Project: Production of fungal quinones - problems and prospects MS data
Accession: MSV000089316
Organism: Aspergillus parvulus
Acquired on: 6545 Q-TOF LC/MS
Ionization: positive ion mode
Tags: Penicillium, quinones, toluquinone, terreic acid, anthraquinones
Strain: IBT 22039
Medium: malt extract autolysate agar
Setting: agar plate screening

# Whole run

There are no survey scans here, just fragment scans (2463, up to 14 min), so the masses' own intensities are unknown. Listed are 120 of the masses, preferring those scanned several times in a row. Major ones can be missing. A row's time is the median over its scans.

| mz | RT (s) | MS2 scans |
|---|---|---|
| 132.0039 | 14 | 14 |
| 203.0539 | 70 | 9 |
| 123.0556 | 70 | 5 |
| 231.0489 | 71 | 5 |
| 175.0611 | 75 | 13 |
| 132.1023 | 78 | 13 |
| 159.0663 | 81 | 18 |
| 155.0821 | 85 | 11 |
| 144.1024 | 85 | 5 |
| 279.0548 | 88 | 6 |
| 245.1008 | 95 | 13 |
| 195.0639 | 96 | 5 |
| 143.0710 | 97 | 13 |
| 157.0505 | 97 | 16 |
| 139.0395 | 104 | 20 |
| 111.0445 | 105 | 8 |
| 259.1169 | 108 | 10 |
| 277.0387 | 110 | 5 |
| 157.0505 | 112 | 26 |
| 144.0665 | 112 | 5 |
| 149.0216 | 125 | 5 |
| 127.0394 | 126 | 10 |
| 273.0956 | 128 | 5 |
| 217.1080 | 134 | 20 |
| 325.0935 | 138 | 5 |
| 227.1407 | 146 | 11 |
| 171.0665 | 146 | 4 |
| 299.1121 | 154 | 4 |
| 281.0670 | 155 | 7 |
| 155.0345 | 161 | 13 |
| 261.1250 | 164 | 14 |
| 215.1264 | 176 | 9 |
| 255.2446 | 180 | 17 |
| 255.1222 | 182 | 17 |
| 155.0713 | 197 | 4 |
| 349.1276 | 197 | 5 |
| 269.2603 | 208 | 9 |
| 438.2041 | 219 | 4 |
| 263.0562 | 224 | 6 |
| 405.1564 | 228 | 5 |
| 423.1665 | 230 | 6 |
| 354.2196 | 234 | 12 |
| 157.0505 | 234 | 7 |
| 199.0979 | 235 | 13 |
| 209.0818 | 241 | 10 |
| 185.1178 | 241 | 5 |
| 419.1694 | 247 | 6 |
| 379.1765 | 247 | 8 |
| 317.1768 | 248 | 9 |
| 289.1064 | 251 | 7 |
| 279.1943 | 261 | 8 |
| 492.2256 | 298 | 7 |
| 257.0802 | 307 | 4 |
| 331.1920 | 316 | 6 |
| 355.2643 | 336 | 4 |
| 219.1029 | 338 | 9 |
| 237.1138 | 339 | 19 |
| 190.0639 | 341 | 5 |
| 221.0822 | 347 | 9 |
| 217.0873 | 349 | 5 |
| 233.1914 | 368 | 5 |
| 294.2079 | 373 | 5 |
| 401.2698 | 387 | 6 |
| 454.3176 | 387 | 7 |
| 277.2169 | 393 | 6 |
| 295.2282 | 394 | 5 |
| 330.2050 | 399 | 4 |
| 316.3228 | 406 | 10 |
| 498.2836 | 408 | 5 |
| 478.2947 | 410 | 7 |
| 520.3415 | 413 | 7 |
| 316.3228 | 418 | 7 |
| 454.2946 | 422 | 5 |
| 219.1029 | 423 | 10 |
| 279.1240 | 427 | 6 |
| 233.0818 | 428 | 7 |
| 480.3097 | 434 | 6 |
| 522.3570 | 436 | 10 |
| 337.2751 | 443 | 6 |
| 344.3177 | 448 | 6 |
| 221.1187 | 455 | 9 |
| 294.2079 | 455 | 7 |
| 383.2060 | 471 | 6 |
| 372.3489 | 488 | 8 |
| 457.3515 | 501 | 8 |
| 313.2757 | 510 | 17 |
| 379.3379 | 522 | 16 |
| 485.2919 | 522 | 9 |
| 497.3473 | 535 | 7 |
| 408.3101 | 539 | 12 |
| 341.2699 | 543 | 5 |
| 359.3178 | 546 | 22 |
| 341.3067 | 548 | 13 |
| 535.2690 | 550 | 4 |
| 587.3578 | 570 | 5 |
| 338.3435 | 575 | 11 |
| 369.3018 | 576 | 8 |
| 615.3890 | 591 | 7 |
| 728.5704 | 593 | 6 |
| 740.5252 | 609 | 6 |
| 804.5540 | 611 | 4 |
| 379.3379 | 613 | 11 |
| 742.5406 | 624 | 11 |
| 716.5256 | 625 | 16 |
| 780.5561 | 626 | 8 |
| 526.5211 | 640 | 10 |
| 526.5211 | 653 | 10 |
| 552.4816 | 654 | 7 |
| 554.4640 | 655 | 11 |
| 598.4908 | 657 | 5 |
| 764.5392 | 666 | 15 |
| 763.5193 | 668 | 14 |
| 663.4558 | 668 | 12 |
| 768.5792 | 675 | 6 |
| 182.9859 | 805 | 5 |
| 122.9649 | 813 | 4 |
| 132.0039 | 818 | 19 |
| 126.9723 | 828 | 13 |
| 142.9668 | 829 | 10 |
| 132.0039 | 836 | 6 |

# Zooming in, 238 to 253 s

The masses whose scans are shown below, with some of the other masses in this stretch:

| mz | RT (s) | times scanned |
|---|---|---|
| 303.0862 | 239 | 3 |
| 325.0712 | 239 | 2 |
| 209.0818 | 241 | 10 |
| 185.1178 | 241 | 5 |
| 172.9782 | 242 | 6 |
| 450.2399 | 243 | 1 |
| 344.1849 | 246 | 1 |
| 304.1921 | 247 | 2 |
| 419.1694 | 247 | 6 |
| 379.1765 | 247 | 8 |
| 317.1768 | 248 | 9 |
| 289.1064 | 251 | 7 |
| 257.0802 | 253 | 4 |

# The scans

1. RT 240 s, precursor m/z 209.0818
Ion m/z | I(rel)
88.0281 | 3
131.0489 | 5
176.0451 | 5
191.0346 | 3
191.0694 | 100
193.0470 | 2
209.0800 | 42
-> Likely formula C11H12O4 ([M+H]+, ion C11H13O4+).
Possible structures for C11H12O4 [M+H]+ (probability): 3,4-Dimethoxycinnamic acid, COc1ccc(C=CC(=O)O)cc1OC (0.39) | none of these (0.61)

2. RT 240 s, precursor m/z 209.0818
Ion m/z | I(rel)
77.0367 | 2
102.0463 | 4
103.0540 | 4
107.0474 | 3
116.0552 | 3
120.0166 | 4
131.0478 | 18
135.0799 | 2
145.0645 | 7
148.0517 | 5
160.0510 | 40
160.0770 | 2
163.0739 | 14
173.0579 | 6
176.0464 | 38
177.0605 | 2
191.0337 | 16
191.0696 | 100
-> Assigned product ions: 191.0696 C11H11O3+, 163.0739 C10H11O2+. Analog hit: a known compound | COc1ccc(C=CC(C)=O)cc1 | [M+H]+ | delta +31.9898 | +O2. (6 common, 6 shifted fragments) So [M+H]+ of C11H12O4. The formula is firmer than the structure.

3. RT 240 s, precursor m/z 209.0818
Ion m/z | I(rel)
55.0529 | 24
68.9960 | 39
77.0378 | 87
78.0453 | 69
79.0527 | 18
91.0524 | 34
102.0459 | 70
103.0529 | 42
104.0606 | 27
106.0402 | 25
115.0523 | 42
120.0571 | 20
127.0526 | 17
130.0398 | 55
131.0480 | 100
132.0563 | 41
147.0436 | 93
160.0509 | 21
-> The ion is C11H13O4+.

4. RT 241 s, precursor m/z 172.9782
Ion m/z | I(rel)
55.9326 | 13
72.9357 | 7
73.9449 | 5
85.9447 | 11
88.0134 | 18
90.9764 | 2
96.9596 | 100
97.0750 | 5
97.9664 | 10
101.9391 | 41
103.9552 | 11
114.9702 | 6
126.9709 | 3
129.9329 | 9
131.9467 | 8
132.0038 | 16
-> Reads as inorganic or metal-containing ion.

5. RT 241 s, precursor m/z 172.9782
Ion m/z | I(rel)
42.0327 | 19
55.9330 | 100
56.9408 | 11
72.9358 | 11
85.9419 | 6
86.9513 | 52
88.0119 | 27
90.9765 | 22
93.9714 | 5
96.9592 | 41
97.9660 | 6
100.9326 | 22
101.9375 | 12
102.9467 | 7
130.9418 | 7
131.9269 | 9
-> Reads as inorganic or metal-containing ion.

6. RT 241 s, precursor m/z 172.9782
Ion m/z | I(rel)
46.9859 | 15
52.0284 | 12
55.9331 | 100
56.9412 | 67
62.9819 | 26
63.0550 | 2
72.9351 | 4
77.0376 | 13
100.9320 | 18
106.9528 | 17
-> Reads as inorganic or metal-containing ion.

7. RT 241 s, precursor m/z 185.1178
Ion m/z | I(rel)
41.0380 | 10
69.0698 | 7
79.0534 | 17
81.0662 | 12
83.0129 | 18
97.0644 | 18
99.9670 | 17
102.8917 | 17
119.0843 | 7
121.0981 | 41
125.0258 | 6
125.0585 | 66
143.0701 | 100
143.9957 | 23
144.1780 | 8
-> Mass differences fit C3H6 to 143.0701. Likely formula C10H16O3 ([M+H]+, ion C10H17O3+).

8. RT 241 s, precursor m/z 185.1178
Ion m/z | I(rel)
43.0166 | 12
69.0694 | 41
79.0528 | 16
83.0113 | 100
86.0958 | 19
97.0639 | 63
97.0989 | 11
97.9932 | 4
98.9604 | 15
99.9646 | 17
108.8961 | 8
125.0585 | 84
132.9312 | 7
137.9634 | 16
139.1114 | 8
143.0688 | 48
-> Formula only (level 4): ion C10H17O3+; adduct uncertain.

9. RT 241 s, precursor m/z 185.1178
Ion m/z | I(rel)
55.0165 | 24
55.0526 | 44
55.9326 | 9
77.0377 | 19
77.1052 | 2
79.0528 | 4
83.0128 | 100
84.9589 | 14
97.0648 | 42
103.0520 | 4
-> The ion is C10H17O3+.

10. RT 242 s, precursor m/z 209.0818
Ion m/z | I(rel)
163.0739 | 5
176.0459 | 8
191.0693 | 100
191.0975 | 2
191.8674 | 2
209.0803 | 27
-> Likely formula C11H12O4 ([M+H]+, ion C11H13O4+).

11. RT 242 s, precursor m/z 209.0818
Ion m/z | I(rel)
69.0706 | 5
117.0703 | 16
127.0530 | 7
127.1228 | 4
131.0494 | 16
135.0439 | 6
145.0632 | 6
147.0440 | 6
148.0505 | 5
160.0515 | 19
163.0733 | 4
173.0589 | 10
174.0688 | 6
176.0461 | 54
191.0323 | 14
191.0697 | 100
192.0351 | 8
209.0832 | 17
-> Mass differences fit H2O to 191.0697. Assigned ions: 191.0697 C11H11O3+, 173.0589 C11H9O2+, 127.0530 C10H7+. Likely formula C11H12O4 ([M+H]+, ion C11H13O4+).

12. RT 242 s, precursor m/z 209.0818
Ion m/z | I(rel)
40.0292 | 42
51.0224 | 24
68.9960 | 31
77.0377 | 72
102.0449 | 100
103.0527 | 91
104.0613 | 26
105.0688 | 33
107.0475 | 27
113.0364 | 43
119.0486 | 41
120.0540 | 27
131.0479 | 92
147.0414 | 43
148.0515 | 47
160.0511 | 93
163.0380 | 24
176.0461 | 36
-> The ion is C11H13O4+.

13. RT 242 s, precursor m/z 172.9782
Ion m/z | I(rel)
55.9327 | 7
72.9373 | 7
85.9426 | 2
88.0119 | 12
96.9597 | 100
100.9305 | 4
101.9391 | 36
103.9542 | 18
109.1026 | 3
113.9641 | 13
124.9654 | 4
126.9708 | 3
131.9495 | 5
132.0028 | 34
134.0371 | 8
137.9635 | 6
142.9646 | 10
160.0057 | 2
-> Reads as inorganic or metal-containing ion.

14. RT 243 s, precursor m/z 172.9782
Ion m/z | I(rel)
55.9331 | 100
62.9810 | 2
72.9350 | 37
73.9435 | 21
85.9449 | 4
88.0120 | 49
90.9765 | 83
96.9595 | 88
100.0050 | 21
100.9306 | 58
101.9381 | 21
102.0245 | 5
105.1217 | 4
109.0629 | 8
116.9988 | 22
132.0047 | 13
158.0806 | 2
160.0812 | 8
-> Reads as inorganic or metal-containing ion.

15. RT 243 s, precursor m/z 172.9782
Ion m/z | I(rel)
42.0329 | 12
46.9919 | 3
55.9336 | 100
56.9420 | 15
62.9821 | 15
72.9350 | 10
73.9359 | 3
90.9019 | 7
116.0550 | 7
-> Reads as inorganic or metal-containing ion.

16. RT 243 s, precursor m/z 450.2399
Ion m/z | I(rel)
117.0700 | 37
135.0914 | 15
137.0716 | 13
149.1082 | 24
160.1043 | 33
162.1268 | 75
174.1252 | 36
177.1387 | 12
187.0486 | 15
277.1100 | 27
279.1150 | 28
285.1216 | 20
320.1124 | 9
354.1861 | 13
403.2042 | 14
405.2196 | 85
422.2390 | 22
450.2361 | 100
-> Mass differences fit CO to 422.2390. Best ion formula, uncertain: C26H32N3O4+. This scan alone may not settle the call.

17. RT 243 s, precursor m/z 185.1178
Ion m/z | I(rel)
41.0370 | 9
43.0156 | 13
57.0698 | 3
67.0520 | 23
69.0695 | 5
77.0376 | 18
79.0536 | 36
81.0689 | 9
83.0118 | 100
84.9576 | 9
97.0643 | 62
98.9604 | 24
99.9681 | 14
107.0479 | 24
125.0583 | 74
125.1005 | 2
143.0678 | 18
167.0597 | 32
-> Mass differences fit C3H6 to 143.0678. Likely formula C10H16O3 ([M+H]+, ion C10H17O3+).

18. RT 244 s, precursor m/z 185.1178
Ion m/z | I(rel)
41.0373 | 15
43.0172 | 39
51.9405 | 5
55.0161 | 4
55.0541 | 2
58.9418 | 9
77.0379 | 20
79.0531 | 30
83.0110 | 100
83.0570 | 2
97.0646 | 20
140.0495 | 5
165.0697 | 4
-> Best ion formula, uncertain: C10H17O3+.

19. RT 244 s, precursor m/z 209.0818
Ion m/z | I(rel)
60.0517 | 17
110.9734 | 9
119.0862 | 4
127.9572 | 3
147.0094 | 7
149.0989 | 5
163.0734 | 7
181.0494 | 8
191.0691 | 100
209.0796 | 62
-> Likely formula C11H12O4 ([M+H]+, ion C11H13O4+).
Possible structures for C11H12O4 [M+H]+ (probability): 3,4-Dimethoxycinnamic acid, COc1ccc(C=CC(=O)O)cc1OC (0.38) | none of these (0.62)

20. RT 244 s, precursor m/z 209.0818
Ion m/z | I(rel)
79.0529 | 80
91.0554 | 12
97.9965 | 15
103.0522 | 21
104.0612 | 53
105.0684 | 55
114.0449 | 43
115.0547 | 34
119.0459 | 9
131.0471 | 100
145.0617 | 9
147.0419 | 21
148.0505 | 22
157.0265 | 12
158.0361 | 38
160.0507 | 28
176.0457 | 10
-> Assigned product ions: 105.0684 C8H9+, 79.0529 C6H7+. The ion is C11H13O4+.

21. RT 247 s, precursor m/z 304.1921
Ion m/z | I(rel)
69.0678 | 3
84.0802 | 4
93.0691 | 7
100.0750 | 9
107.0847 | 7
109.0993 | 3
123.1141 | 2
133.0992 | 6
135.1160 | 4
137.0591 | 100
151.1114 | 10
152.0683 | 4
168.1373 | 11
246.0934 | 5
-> Assigned ions: 168.1373 C10H18NO+, 151.1114 C10H15O+, 137.0591 C8H9O2+, 107.0847 C8H11+. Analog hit: 3-hydroxydecanoyl dopamine | CCCCCCCC(O)CC(=O)NCCc1ccc(O)c(O)c1 | [M+H-H2O]+ | delta -2.0157 | -H2. (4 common, 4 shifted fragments) Ion formula C18H26NO3+. The formula is firmer than the structure.

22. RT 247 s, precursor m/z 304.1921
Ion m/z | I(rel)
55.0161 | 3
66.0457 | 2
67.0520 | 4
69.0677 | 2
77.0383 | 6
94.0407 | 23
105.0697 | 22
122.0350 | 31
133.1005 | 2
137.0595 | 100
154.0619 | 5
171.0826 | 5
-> Fragments: 137.0595 C8H9O2+, 77.0383 C6H5+. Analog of n-vanillyldecanamide (CCCCCCCCCC(=O)NCc1ccc(O)c(OC)c1); mass difference -4.0313, -H4. 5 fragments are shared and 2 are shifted. Ion C18H26NO3+, neutral C18H25NO3. Most simply four fewer hydrogens (two more double bonds or rings), position undetermined. Treat the relationship as a lead only.

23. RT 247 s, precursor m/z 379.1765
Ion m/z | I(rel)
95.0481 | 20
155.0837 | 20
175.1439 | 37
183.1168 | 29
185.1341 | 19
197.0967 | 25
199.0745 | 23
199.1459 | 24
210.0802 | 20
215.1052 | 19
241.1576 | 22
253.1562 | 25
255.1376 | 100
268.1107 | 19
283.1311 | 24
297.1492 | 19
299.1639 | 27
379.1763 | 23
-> Assigned product ions: 255.1376 C17H19O2+, 253.1562 C18H21O+. The ion is C20H27O7+.

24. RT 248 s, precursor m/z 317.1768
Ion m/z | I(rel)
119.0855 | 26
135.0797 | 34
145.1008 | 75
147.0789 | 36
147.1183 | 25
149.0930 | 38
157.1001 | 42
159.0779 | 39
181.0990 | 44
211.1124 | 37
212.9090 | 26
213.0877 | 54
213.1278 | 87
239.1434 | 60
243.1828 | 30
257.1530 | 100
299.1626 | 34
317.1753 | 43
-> The ion is C19H25O4+.
Possible structures for C19H24O4 [M+H]+ (probability): CC12CCC3C(CCC4=CC(=O)C=CC43C)C1C(O)CC(=O)O2 (0.19) | CC12CC(O)C3C(CCC4=CC(=O)C=CC43C)C1CCC(=O)O2 (0.11) | none of these (0.70)

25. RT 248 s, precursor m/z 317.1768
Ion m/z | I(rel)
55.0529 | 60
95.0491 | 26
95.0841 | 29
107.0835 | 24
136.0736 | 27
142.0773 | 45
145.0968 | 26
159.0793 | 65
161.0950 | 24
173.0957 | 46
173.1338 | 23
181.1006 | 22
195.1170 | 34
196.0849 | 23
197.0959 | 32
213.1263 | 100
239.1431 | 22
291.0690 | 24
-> Assigned ions: 213.1263 C15H17O+, 173.0957 C12H13O+, 159.0793 C11H11O+. Likely formula C19H24O4 ([M+H]+, ion C19H25O4+).

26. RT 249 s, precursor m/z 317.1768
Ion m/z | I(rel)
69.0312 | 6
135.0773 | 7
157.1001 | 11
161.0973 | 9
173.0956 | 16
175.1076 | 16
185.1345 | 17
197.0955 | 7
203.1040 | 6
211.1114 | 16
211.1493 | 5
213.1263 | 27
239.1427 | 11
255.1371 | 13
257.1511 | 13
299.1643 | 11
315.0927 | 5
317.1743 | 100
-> Peaks explained: 255.1371 C17H19O2+, 213.1263 C15H17O+, 211.1114 C15H15O+, 173.0956 C12H13O+. The ion is C19H25O4+. Likely class: Prenol lipids.

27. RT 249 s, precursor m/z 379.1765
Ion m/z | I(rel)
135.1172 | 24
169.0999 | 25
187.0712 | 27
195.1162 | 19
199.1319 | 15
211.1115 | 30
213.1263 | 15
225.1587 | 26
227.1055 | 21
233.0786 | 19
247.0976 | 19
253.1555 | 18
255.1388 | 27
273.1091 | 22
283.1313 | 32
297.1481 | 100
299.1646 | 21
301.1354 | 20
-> Assigned product ions: 297.1481 C19H21O3+, 283.1313 C18H19O3+, 211.1115 C15H15O+, 169.0999 C13H13+. The ion is C20H27O7+.

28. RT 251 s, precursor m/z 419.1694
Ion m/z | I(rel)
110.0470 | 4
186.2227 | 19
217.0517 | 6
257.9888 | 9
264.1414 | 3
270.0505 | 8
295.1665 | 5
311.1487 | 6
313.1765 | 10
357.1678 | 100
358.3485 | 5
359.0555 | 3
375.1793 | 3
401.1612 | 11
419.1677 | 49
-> Best ion formula, uncertain: C20H28NaO8+. This scan alone may not settle the call.

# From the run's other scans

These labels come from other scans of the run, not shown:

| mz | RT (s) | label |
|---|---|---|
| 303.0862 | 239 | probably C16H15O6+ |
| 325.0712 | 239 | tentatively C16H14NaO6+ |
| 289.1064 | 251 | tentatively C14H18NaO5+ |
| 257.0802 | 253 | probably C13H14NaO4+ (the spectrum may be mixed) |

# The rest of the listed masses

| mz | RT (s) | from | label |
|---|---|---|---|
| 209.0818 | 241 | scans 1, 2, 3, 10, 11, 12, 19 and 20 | probably C11H12O4 [M+H]+ |
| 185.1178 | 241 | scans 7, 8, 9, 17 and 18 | probably C10H16O3 [M+H]+ |
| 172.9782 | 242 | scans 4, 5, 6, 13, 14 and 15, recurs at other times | probably an inorganic or metal-containing ion (perhaps background, or a peak's tail) |
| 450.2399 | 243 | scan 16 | tentatively C26H32N3O4+ |
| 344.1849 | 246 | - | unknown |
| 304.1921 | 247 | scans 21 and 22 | C18H26NO3+ |
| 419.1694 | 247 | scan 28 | tentatively C20H28NaO8+ |
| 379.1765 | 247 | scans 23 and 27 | C20H27O7+ |
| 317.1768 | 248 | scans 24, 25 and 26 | probably C19H24O4 [M+H]+ |